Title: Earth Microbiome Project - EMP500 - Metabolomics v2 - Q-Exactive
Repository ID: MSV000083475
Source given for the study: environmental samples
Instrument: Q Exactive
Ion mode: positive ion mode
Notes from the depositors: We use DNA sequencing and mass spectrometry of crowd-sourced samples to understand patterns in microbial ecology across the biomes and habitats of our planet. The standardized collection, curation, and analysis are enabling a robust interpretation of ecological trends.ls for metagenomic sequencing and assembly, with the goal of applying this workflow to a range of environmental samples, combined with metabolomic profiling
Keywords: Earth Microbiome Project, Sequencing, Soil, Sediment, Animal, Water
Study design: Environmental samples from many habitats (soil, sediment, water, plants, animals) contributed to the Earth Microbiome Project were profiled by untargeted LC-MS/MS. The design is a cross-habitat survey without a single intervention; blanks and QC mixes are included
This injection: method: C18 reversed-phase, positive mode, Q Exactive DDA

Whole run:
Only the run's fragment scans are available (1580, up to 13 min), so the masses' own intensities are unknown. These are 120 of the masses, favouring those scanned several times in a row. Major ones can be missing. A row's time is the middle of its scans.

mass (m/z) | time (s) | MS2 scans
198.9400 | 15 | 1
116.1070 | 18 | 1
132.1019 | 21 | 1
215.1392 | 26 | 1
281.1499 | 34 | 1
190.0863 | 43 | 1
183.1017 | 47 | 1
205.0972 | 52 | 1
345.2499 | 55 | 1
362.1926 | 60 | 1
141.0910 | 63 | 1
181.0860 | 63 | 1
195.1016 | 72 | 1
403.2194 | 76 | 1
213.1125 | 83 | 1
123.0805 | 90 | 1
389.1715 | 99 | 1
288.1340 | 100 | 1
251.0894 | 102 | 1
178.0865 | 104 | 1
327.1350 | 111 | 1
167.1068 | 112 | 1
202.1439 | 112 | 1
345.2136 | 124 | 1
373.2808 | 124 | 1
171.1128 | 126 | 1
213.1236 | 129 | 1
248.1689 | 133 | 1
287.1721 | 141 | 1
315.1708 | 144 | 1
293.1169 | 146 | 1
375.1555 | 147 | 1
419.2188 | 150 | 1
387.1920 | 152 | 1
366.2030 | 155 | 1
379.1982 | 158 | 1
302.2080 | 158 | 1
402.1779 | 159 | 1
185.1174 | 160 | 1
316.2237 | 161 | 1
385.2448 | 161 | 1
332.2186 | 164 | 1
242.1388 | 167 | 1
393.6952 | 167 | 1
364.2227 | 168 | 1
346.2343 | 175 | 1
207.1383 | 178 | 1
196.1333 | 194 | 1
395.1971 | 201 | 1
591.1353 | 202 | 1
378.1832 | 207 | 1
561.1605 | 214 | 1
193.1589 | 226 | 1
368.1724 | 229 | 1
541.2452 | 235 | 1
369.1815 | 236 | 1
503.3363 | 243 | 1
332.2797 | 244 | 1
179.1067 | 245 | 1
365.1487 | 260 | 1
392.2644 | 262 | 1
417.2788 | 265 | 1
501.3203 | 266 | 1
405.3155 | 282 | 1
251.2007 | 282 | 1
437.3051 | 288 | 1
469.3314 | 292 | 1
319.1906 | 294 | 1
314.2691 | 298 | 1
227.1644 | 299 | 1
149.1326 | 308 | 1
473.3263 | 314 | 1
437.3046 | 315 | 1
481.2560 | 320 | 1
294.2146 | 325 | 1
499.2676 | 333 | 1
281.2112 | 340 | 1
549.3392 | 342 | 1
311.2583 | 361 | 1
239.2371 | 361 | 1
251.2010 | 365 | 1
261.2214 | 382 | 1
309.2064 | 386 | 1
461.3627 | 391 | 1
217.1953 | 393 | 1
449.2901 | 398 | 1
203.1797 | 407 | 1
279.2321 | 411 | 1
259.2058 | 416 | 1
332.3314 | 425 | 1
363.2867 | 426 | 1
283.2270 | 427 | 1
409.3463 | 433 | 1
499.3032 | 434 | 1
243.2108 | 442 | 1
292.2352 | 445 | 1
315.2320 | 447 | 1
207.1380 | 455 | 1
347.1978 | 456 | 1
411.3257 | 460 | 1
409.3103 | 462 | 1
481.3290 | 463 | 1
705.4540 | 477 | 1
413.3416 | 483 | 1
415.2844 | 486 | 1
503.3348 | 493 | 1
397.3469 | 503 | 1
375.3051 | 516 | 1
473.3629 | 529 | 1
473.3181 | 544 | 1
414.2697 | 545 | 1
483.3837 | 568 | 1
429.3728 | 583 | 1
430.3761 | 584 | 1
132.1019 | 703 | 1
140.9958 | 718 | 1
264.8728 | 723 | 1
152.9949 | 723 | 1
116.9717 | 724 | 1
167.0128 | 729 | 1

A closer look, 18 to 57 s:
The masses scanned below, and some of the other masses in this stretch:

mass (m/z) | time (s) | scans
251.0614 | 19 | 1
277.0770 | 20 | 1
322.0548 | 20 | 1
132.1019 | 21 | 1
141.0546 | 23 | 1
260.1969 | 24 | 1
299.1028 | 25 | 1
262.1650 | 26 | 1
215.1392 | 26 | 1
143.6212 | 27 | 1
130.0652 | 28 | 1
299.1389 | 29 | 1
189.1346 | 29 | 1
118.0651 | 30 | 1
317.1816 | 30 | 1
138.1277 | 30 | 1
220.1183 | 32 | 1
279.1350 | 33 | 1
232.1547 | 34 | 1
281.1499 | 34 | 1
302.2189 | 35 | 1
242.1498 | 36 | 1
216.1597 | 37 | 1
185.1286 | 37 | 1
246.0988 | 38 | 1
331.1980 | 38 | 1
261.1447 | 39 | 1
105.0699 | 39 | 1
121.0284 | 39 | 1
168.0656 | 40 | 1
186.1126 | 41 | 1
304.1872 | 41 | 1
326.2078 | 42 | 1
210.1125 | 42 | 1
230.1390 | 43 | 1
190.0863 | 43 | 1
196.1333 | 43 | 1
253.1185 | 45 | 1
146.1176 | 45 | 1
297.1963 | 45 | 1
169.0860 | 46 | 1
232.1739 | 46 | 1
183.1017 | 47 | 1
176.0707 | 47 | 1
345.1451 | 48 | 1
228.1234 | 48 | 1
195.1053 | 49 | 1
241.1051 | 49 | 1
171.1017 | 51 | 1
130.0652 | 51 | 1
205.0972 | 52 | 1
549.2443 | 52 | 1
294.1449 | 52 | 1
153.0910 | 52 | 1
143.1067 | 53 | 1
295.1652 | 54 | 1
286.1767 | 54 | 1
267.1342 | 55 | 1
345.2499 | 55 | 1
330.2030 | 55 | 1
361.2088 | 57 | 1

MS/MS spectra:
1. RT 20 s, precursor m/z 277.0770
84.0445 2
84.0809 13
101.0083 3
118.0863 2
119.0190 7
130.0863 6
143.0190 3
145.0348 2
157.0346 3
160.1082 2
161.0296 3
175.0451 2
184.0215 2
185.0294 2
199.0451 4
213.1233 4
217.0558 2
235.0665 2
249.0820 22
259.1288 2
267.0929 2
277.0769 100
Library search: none. No formula scored well. Losses from the precursor: CO to 249.0820, C2H4O2 to 217.0558. Low-mass fragments fit 84.0809 C5H10N+, 84.0445 C4H6NO+. Possible markers: 84.0809 (lysine or pipecolate immonium).

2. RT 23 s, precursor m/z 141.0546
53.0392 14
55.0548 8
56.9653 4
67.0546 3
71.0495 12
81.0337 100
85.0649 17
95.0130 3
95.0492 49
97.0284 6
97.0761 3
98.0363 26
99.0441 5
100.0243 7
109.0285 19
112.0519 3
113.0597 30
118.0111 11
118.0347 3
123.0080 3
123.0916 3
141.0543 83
Composition C7H9O3+; not identified further.
Annotated peaks: 141.0543 C7H9O3+ precursor | 113.0597 C6H9O2+ (CO lost) | 109.0285 C6H5O2+ (CH4O lost) | 99.0441 C5H7O2+ (C2H2O lost) | 97.0284 C5H5O2+ (C2H4O lost) | 95.0492 C6H7O+ (CH2O2 lost) | 85.0649 C5H9O+ (C2O2 lost) | 81.0337 C5H5O+ (C2H4O2 lost) | 71.0495 C4H7O+ (C3H2O2 lost) | 55.0548 C4H7+ (C3H2O3 lost) | 53.0392 C4H5+ (C3H4O3 lost)

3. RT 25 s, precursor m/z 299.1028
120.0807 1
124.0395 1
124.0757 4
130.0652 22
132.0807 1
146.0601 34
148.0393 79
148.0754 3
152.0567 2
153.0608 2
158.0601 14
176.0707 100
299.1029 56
Composition C16H15N2O4+; not identified further.
Annotated peaks: 299.1029 C16H15N2O4+ precursor | 176.0707 C10H10NO2+ | 158.0601 C10H8NO+ | 148.0393 C8H6NO2+ | 146.0601 C9H8NO+ | 130.0652 C9H8N+ | 124.0757 C7H10NO+

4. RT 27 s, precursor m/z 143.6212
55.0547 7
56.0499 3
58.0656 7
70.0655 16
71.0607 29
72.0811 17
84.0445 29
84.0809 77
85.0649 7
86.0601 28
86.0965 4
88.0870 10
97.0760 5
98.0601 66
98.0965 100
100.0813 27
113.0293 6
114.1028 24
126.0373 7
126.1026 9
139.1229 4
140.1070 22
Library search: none. No formula scored well.

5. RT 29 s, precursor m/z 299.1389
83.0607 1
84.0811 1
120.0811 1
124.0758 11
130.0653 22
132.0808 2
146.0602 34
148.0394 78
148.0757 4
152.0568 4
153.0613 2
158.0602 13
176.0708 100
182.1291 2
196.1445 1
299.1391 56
Best formula C17H18N2O3 as [M+H]+; not identified further.
Annotated peaks: 299.1391 C17H19N2O3+ precursor | 176.0708 C10H10NO2+ | 158.0602 C10H8NO+ | 148.0394 C8H6NO2+ | 146.0602 C9H8NO+ | 130.0653 C9H8N+ | 124.0758 C7H10NO+

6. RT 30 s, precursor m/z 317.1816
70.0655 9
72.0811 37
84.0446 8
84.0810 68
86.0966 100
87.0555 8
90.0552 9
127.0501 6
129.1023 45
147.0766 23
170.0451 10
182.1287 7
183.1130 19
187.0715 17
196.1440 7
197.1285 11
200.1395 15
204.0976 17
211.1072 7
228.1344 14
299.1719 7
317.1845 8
Likely formula C13H24N4O5 ([M+H]+, ion C13H25N4O5+).
Annotated peaks: 317.1845 C13H25N4O5+ precursor | 299.1719 C13H23N4O4+ (H2O lost) | 228.1344 C10H18N3O3+ (C3H7NO2 lost) | 211.1072 C10H15N2O3+ | 204.0976 C7H14N3O4+ | 200.1395 C9H18N3O2+ | 197.1285 C10H17N2O2+ | 196.1440 C10H18N3O+ | 187.0715 C7H11N2O4+ | 183.1130 C9H15N2O2+ | 182.1287 C9H16N3O+ | 170.0451 C7H8NO4+ | 147.0766 C5H11N2O3+ | 129.1023 C6H13N2O+ | 127.0501 C5H7N2O2+ | 90.0552 C3H8NO2+ | 87.0555 C3H7N2O+ | 86.0966 C5H12N+ | 84.0810 C5H10N+ | 84.0446 C4H6NO+ | 72.0811 C4H10N+ | 70.0655 C4H8N+

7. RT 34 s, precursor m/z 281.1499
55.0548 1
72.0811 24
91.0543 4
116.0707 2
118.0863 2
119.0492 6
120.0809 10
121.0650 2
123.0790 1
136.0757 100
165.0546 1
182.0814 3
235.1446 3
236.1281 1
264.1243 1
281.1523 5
[M+H]+, C14H20N2O4, CC(C)C(NC(=O)C(N)Cc1ccc(O)cc1)C(=O)O, Tyrosyl-Valine [level 2]. Class: Organic acids and derivatives / Carboxylic acids and derivatives.
Annotated peaks: 281.1523 C14H21N2O4+ precursor | 236.1281 C13H18NO3+ (CH3NO lost) | 235.1446 C13H19N2O2+ (CH2O2 lost) | 182.0814 C9H12NO3+ (C5H9NO lost) | 165.0546 C9H9O3+ | 136.0757 C8H10NO+ tyrosine immonium | 121.0650 C8H9O+ | 119.0492 C8H7O+ | 118.0863 C5H12NO2+ (*NC(C(=O)O)C(C)C) | 116.0707 C5H10NO2+ (*NC(C(=O)O)C(C)C) | 91.0543 C7H7+ benzyl/tropylium | 72.0811 C4H10N+ valine immonium

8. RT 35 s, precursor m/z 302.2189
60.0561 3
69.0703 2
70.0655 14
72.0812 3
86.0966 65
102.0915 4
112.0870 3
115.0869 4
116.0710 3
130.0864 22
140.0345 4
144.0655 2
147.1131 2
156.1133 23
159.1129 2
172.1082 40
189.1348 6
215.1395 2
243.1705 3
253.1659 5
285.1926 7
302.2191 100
Likely formula C13H27N5O3 ([M+H]+, ion C13H28N5O3+). Class: Carboxylic acids and derivatives.
Annotated peaks: 302.2191 C13H28N5O3+ precursor | 285.1926 C13H25N4O3+ (NH3 lost) | 253.1659 C12H21N4O2+ | 243.1705 C12H23N2O3+ (CH5N3 lost) | 189.1348 C7H17N4O2+ | 172.1082 C7H14N3O2+ | 156.1133 C7H14N3O+ | 140.0345 C6H6NO3+ | 130.0864 C6H12NO2+ | 115.0869 C5H11N2O+ | 112.0870 C5H10N3+ | 102.0915 C5H12NO+ | 86.0966 C5H12N+ | 72.0812 C4H10N+ | 70.0655 C4H8N+

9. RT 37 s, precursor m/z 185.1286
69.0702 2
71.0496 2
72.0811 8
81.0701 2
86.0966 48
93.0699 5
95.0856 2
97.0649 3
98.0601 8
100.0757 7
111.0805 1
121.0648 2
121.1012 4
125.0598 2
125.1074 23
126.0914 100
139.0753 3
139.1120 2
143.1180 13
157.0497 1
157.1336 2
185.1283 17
Likely formula C9H16N2O2 ([M+H]+, ion C9H17N2O2+).
Structure candidates for C9H16N2O2 [M+H]+, most likely first: N-[3-(2-oxopyrrolidin-1-yl)propyl]acetamide, CC(=O)NCCCN1CCCC1=O 25% | N-(4-acetamidobutyl)prop-2-enamide, C=CC(=O)NCCCCNC(C)=O (in silico) 3% | something else 72%
Annotated peaks: 185.1283 C9H17N2O2+ precursor | 143.1180 C7H15N2O+ (C2H2O lost) | 126.0914 C7H12NO+ (C2H5NO lost) | 125.1074 C7H13N2+ (C2H4O2 lost) | 100.0757 C5H10NO+ (C4H7NO lost) | 98.0601 C5H8NO+ (C4H9NO lost) | 93.0699 C7H9+ (C2H8N2O2 lost) | 86.0966 C5H12N+ (C4H5NO2 lost) | 72.0811 C4H10N+

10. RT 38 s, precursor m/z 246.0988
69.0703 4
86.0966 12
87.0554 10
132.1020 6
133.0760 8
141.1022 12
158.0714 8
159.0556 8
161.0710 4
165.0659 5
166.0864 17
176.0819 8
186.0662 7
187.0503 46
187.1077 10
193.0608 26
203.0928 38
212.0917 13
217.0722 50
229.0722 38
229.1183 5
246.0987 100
Tentatively N=C1NC(=O)C(=C2CCNC(=O)c3[nH]ccc32)N1 (C11H11N5O2, [M+H]+).
Structure candidates for C11H11N5O2 [M+H]+, most likely first: N=C1NC(=O)C(=C2CCNC(=O)c3[nH]ccc32)N1 56% | NC1=NC(=C2CNC(=O)c3[nH]ccc3C2)C(=O)N1 6% | something else 38%
Annotated peaks: 246.0987 C11H12N5O2+ precursor | 229.0722 C11H9N4O2+ (NH3 lost) | 217.0722 C10H9N4O2+ (CH3N lost) | 203.0928 C10H11N4O+ (HNCO lost) | 187.0503 C10H7N2O2+ (CH5N3 lost) | 186.0662 C10H8N3O+ (CH4N2O lost) | 176.0819 C9H10N3O+ (C2H2N2O lost) | 165.0659 C8H9N2O2+ (C3H3N3 lost) | 161.0710 C9H9N2O+ (C2H3N3O lost) | 159.0556 C9H7N2O+ (C2H5N3O lost) | 158.0714 C9H8N3+ (C2H4N2O2 lost) | 133.0760 C8H9N2+ | 87.0554 C3H7N2O+ | 69.0703 C5H9+

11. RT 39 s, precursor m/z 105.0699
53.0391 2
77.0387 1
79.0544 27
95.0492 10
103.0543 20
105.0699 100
Composition C8H9+; not identified further.

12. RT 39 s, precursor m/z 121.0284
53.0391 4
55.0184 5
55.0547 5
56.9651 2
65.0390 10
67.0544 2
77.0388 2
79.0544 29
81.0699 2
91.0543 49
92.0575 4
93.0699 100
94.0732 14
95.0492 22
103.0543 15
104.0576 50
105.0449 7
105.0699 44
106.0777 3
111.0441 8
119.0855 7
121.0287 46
Composition C7H5O2+; not identified further.

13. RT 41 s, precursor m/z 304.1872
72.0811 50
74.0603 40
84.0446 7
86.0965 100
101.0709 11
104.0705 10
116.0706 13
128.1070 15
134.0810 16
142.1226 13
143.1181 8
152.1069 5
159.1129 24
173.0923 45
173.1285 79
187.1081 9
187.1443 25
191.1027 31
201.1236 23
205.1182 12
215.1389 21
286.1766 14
[M+H]+ of C13H25N3O5; a weak lead is Ile-Thr-Ala, CCC(C)C(N)C(=O)NC(C(=O)NC(C)C(=O)O)C(C)O or something close to it. This scan alone may not settle the call.
Structure candidates for C13H25N3O5 [M+H]+, most likely first: Ile-Thr-Ala, CCC(C)C(N)C(=O)NC(C(=O)NC(C)C(=O)O)C(C)O 36% | Leu-Thr-Ala, CC(C)CC(N)C(=O)NC(C(=O)NC(C)C(=O)O)C(C)O 5% | something else 59%
Annotated peaks: 286.1766 C13H24N3O4+ (H2O lost) | 215.1389 C10H19N2O3+ (C3H7NO2 lost) | 205.1182 C8H17N2O4+ (C5H9NO lost) | 201.1236 C9H17N2O3+ | 191.1027 C7H15N2O4+ | 187.1443 C9H19N2O2+ | 187.1081 C8H15N2O3+ | 173.1285 C8H17N2O2+ | 173.0923 C7H13N2O3+ | 159.1129 C7H15N2O2+ | 152.1069 C9H14NO+ | 143.1181 C7H15N2O+ | 142.1226 C8H16NO+ | 134.0810 C5H12NO3+ | 128.1070 C7H14NO+ | 116.0706 C5H10NO2+ | 104.0705 C4H10NO2+ | 101.0709 C4H9N2O+ | 86.0965 C5H12N+ | 84.0446 C4H6NO+ | 74.0603 C3H8NO+ | 72.0811 C4H10N+

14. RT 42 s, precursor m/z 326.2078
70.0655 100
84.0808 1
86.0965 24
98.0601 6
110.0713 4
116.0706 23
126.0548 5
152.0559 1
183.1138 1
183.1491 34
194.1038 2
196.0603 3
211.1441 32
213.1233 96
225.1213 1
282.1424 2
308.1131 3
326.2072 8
[M+H]+ of C16H27N3O4; a weak lead is Ile-Pro-Pro, CCC(C)C(N)C(=O)N1CCCC1C(=O)N1CCCC1C(=O)O or something close to it. Class: Polypeptides.
Annotated peaks: 326.2072 C16H28N3O4+ precursor | 213.1233 C10H17N2O3+ | 211.1441 C11H19N2O2+ | 183.1491 C10H19N2O+ | 126.0548 C6H8NO2+ | 116.0706 C5H10NO2+ | 98.0601 C5H8NO+ | 86.0965 C5H12N+ | 70.0655 C4H8N+

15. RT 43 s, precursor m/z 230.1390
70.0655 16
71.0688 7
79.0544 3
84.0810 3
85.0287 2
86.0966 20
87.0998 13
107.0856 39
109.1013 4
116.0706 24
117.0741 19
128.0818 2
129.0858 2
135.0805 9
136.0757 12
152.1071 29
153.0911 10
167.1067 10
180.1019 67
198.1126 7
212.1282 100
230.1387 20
Likely formula C11H19NO4 ([M+H]+, ion C11H20NO4+).
Annotated peaks: 230.1387 C11H20NO4+ precursor | 212.1282 C11H18NO3+ (H2O lost) | 198.1126 C10H16NO3+ (CH4O lost) | 180.1019 C10H14NO2+ | 167.1067 C10H15O2+ (CH5NO2 lost) | 153.0911 C9H13O2+ (C2H7NO2 lost) | 152.1071 C9H14NO+ (C2H6O3 lost) | 136.0757 C8H10NO+ | 135.0805 C9H11O+ | 116.0706 C5H10NO2+ | 107.0856 C8H11+ | 86.0966 C5H12N+ | 70.0655 C4H8N+

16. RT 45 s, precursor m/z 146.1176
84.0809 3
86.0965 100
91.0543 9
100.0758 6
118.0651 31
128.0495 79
Composition C7H16NO2+; not identified further. This scan alone may not settle the call.

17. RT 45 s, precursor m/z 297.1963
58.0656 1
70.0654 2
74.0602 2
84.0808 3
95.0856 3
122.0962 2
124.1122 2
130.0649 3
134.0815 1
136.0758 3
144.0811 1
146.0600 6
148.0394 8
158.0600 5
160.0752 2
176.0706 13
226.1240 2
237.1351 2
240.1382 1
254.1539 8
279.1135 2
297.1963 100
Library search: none. No formula scored well. Low-mass fragments fit 144.0811 C10H10N+, 136.0758 C8H10NO+, 134.0815 C5H12NO3+, 130.0649 C9H8N+, 124.1122 C8H14N+, 122.0962 C8H12N+, 95.0856 C7H11+, 84.0808 C5H10N+, 74.0602 C3H8NO+, 70.0654 C4H8N+, 58.0656 C3H8N+. Possible markers: 136.0758 (tyrosine immonium), 130.0649 (indole methylene), 84.0808 (lysine or pipecolate immonium).

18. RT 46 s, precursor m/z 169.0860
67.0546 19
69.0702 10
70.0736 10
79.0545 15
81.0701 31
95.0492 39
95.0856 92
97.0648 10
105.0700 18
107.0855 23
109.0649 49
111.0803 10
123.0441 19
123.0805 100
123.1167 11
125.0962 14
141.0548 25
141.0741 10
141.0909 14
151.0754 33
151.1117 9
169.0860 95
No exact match. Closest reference: Terrein, CCCC1CC(=O)C(=O)C1=O ([M+H]+ 155.0703), shifted by +14.0157 (+CH2). 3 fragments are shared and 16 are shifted. Formula C9H12O3, [M+H]+. The formula is firmer than the structure.
Annotated peaks: 169.0860 C9H13O3+ precursor | 151.0754 C9H11O2+ (H2O lost) | 141.0909 C8H13O2+ (CO lost) | 123.0805 C8H11O+ (CH2O2 lost) | 123.0441 C7H7O2+ (C2H6O lost) | 111.0803 C7H11O+ (C2H2O2 lost) | 109.0649 C7H9O+ (C2H4O2 lost) | 107.0855 C8H11+ (CH2O3 lost) | 105.0700 C8H9+ (CH2O2 + H2O lost) | 97.0648 C6H9O+ (C3H4O2 lost) | 95.0856 C7H11+ (C2H2O3 lost) | 95.0492 C6H7O+ (C3H6O2 lost) | 81.0701 C6H9+ (C3H4O3 lost) | 79.0545 C6H7+ (C3H6O3 lost) | 69.0702 C5H9+ | 67.0546 C5H7+

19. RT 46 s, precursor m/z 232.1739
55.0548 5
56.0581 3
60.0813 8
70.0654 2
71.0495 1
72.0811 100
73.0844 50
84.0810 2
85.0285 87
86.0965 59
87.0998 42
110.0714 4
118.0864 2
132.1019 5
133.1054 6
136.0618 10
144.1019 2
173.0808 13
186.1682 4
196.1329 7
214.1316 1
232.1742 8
[M+H]+ of C11H22N2O3; a weak lead is H-Ile-Val-OH, CCC(C)C(N)C(=O)NC(C(=O)O)C(C)C or something close to it. Class: Carboxylic acids and derivatives. What was isolated is the M+1 isotope of that ion.

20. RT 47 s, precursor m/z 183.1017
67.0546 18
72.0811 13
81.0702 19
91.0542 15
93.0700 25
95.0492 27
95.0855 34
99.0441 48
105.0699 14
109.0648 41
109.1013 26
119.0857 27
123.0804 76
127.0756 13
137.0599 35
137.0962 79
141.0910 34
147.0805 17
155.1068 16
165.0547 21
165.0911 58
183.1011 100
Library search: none. No formula scored well. Losses from the precursor: H2O to 165.0911, CH2O2 to 137.0962, C2H6O to 137.0599, C2H4O2 to 123.0804. Low-mass fragments fit 165.0911 C10H13O2+, 155.1068 C9H15O2+, 141.0910 C8H13O2+, 137.0962 C9H13O+, 137.0599 C8H9O2+, 127.0756 C7H11O2+, 123.0804 C8H11O+, 119.0857 C9H11+, 109.1013 C8H13+, 109.0648 C7H9O+, 105.0699 C8H9+, 99.0441 C5H7O2+, 95.0855 C7H11+, 95.0492 C6H7O+, 93.0700 C7H9+, 91.0542 C7H7+, 81.0702 C6H9+, 72.0811 C4H10N+, 67.0546 C5H7+. Possible markers: 91.0542 (benzyl or tropylium).

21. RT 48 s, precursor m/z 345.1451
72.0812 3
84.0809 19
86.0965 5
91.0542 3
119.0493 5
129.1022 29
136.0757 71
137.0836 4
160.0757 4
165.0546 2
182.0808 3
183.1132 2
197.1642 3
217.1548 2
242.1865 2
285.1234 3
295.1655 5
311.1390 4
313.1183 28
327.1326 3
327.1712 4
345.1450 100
Ion formula probably C18H21N2O5+.
Annotated peaks: 345.1450 C18H21N2O5+ precursor | 313.1183 C17H17N2O4+ (CH4O lost) | 285.1234 C16H17N2O3+ (C2H4O2 lost) | 182.0808 C9H12NO3+ | 160.0757 C10H10NO+ | 136.0757 C8H10NO+ | 129.1022 C6H13N2O+ | 119.0493 C8H7O+ | 91.0542 C7H7+ | 86.0965 C5H12N+ | 84.0809 C5H10N+ | 72.0812 C4H10N+

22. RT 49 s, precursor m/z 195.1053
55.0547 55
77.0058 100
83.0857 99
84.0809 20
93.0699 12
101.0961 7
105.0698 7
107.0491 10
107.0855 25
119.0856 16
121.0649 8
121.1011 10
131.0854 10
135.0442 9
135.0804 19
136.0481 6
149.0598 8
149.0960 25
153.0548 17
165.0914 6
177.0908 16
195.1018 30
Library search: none. No formula scored well. Low-mass fragments fit 101.0961 C6H13O+.

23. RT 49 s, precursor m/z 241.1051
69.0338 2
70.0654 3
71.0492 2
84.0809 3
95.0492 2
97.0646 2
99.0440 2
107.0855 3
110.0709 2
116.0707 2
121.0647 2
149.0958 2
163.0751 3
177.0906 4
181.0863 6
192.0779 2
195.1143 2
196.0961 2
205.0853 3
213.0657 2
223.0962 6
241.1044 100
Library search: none. No formula scored well. Low-mass fragments fit 149.0958 C10H13O+, 121.0647 C8H9O+, 116.0707 C5H10NO2+, 110.0709 C5H8N3+, 107.0855 C8H11+, 99.0440 C5H7O2+, 97.0646 C6H9O+, 95.0492 C6H7O+, 84.0809 C5H10N+, 71.0492 C4H7O+, 70.0654 C4H8N+, 69.0338 C4H5O+. Possible markers: 110.0709 (histidine immonium), 84.0809 (lysine or pipecolate immonium), 70.0654 (proline immonium).

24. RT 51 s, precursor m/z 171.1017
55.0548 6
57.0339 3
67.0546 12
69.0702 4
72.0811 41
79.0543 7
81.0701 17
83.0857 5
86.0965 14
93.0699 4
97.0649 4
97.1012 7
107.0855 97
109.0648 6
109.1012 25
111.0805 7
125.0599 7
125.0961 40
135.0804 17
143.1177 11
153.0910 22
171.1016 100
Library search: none. No formula scored well. Losses from the precursor: H2O to 153.0910, 2 H2O to 135.0804, CH2O2 to 125.0961, CH2O2 + H2O to 107.0855. Low-mass fragments fit 125.0961 C8H13O+, 125.0599 C7H9O2+, 111.0805 C7H11O+, 109.1012 C8H13+, 109.0648 C7H9O+, 107.0855 C8H11+, 97.1012 C7H13+, 83.0857 C6H11+, 81.0701 C6H9+, 79.0543 C6H7+, 67.0546 C5H7+, 55.0548 C4H7+.

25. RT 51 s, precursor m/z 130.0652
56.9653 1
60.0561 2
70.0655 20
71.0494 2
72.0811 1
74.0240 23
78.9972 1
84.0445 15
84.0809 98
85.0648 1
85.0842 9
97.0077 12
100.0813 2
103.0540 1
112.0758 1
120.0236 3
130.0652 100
Composition C9H8N+; not identified further. This scan alone may not settle the call.

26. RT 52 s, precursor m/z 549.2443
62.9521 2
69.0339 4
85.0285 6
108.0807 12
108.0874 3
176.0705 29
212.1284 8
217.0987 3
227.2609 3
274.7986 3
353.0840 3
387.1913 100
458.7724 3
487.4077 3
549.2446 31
Likely formula C27H36N2O10 ([M+H]+, ion C27H37N2O10+).
Annotated peaks: 549.2446 C27H37N2O10+ precursor | 387.1913 C21H27N2O5+ | 212.1284 C11H18NO3+ | 176.0705 C10H10NO2+ | 108.0807 C7H10N+ | 85.0285 C4H5O2+

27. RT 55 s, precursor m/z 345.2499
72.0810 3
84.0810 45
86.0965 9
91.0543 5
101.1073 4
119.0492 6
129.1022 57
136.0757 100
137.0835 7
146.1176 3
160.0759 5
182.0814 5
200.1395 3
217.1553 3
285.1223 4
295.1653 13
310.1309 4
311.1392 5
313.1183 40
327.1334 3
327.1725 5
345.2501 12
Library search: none. Tentative formulas, best first: C16H33N4O4+, score 0.39. Low-mass fragments fit 136.0757 C8H10NO+, 129.1022 C6H13N2O+, 91.0543 C7H7+, 86.0965 C5H12N+, 84.0810 C5H10N+. Possible markers: 136.0757 (tyrosine immonium), 84.0810 (lysine or pipecolate immonium).

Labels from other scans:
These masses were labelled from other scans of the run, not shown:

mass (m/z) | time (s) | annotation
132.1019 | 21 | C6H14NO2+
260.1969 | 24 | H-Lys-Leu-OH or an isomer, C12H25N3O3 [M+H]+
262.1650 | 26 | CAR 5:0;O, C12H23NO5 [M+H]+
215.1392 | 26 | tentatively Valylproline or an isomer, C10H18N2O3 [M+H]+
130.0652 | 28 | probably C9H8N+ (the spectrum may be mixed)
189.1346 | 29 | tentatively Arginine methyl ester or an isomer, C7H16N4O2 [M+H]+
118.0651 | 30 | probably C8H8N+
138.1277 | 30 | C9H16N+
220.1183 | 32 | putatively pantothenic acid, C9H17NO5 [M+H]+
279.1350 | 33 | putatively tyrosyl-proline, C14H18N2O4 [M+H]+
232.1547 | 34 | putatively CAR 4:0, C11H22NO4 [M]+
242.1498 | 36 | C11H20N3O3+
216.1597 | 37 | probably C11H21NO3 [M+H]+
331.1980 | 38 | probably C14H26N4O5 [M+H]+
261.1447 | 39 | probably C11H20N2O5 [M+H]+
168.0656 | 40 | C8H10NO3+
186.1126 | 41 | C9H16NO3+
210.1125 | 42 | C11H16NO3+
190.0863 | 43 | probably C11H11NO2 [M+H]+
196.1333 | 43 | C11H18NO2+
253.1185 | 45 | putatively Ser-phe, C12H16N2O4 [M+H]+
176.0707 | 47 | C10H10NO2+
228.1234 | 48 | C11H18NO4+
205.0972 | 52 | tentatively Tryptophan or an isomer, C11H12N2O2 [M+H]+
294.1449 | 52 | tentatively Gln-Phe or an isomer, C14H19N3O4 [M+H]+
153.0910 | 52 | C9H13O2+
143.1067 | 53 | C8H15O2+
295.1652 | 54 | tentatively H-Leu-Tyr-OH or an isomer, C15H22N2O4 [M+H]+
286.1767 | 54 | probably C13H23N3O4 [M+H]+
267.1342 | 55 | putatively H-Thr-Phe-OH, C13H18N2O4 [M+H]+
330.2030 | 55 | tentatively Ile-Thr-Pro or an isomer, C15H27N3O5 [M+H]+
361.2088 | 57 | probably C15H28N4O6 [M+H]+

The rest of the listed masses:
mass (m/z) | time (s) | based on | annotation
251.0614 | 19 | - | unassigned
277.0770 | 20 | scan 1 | unassigned
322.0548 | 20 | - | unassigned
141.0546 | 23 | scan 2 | C7H9O3+
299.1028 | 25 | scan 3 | C16H15N2O4+
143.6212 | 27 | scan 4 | unassigned
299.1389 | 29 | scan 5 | probably C17H18N2O3 [M+H]+
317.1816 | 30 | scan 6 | probably C13H24N4O5 [M+H]+
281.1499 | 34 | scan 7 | putatively Tyrosyl-Valine, C14H20N2O4 [M+H]+
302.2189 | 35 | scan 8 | probably C13H27N5O3 [M+H]+
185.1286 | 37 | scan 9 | probably C9H16N2O2 [M+H]+
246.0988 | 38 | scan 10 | tentatively N=C1NC(=O)C(=C2CCNC(=O)c3[nH]ccc32)N1, C11H11N5O2 [M+H]+
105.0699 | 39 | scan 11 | probably C8H9+
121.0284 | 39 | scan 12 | probably C7H5O2+
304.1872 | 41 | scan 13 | tentatively Ile-Thr-Ala or an isomer, C13H25N3O5 [M+H]+
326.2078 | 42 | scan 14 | tentatively Ile-Pro-Pro or an isomer, C16H27N3O4 [M+H]+
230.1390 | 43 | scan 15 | probably C11H19NO4 [M+H]+
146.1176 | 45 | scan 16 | probably C7H16NO2+
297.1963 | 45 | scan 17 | unassigned
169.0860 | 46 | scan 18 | probably C9H12O3 [M+H]+
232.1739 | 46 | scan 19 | perhaps an isotope peak of C11H23N2O3+
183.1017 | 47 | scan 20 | unassigned
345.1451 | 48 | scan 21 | tentatively C18H21N2O5+
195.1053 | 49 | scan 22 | unassigned
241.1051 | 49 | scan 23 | unassigned
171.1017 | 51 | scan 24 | unassigned
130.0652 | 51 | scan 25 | probably C9H8N+
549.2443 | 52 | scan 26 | probably C27H36N2O10 [M+H]+
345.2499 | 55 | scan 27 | unassigned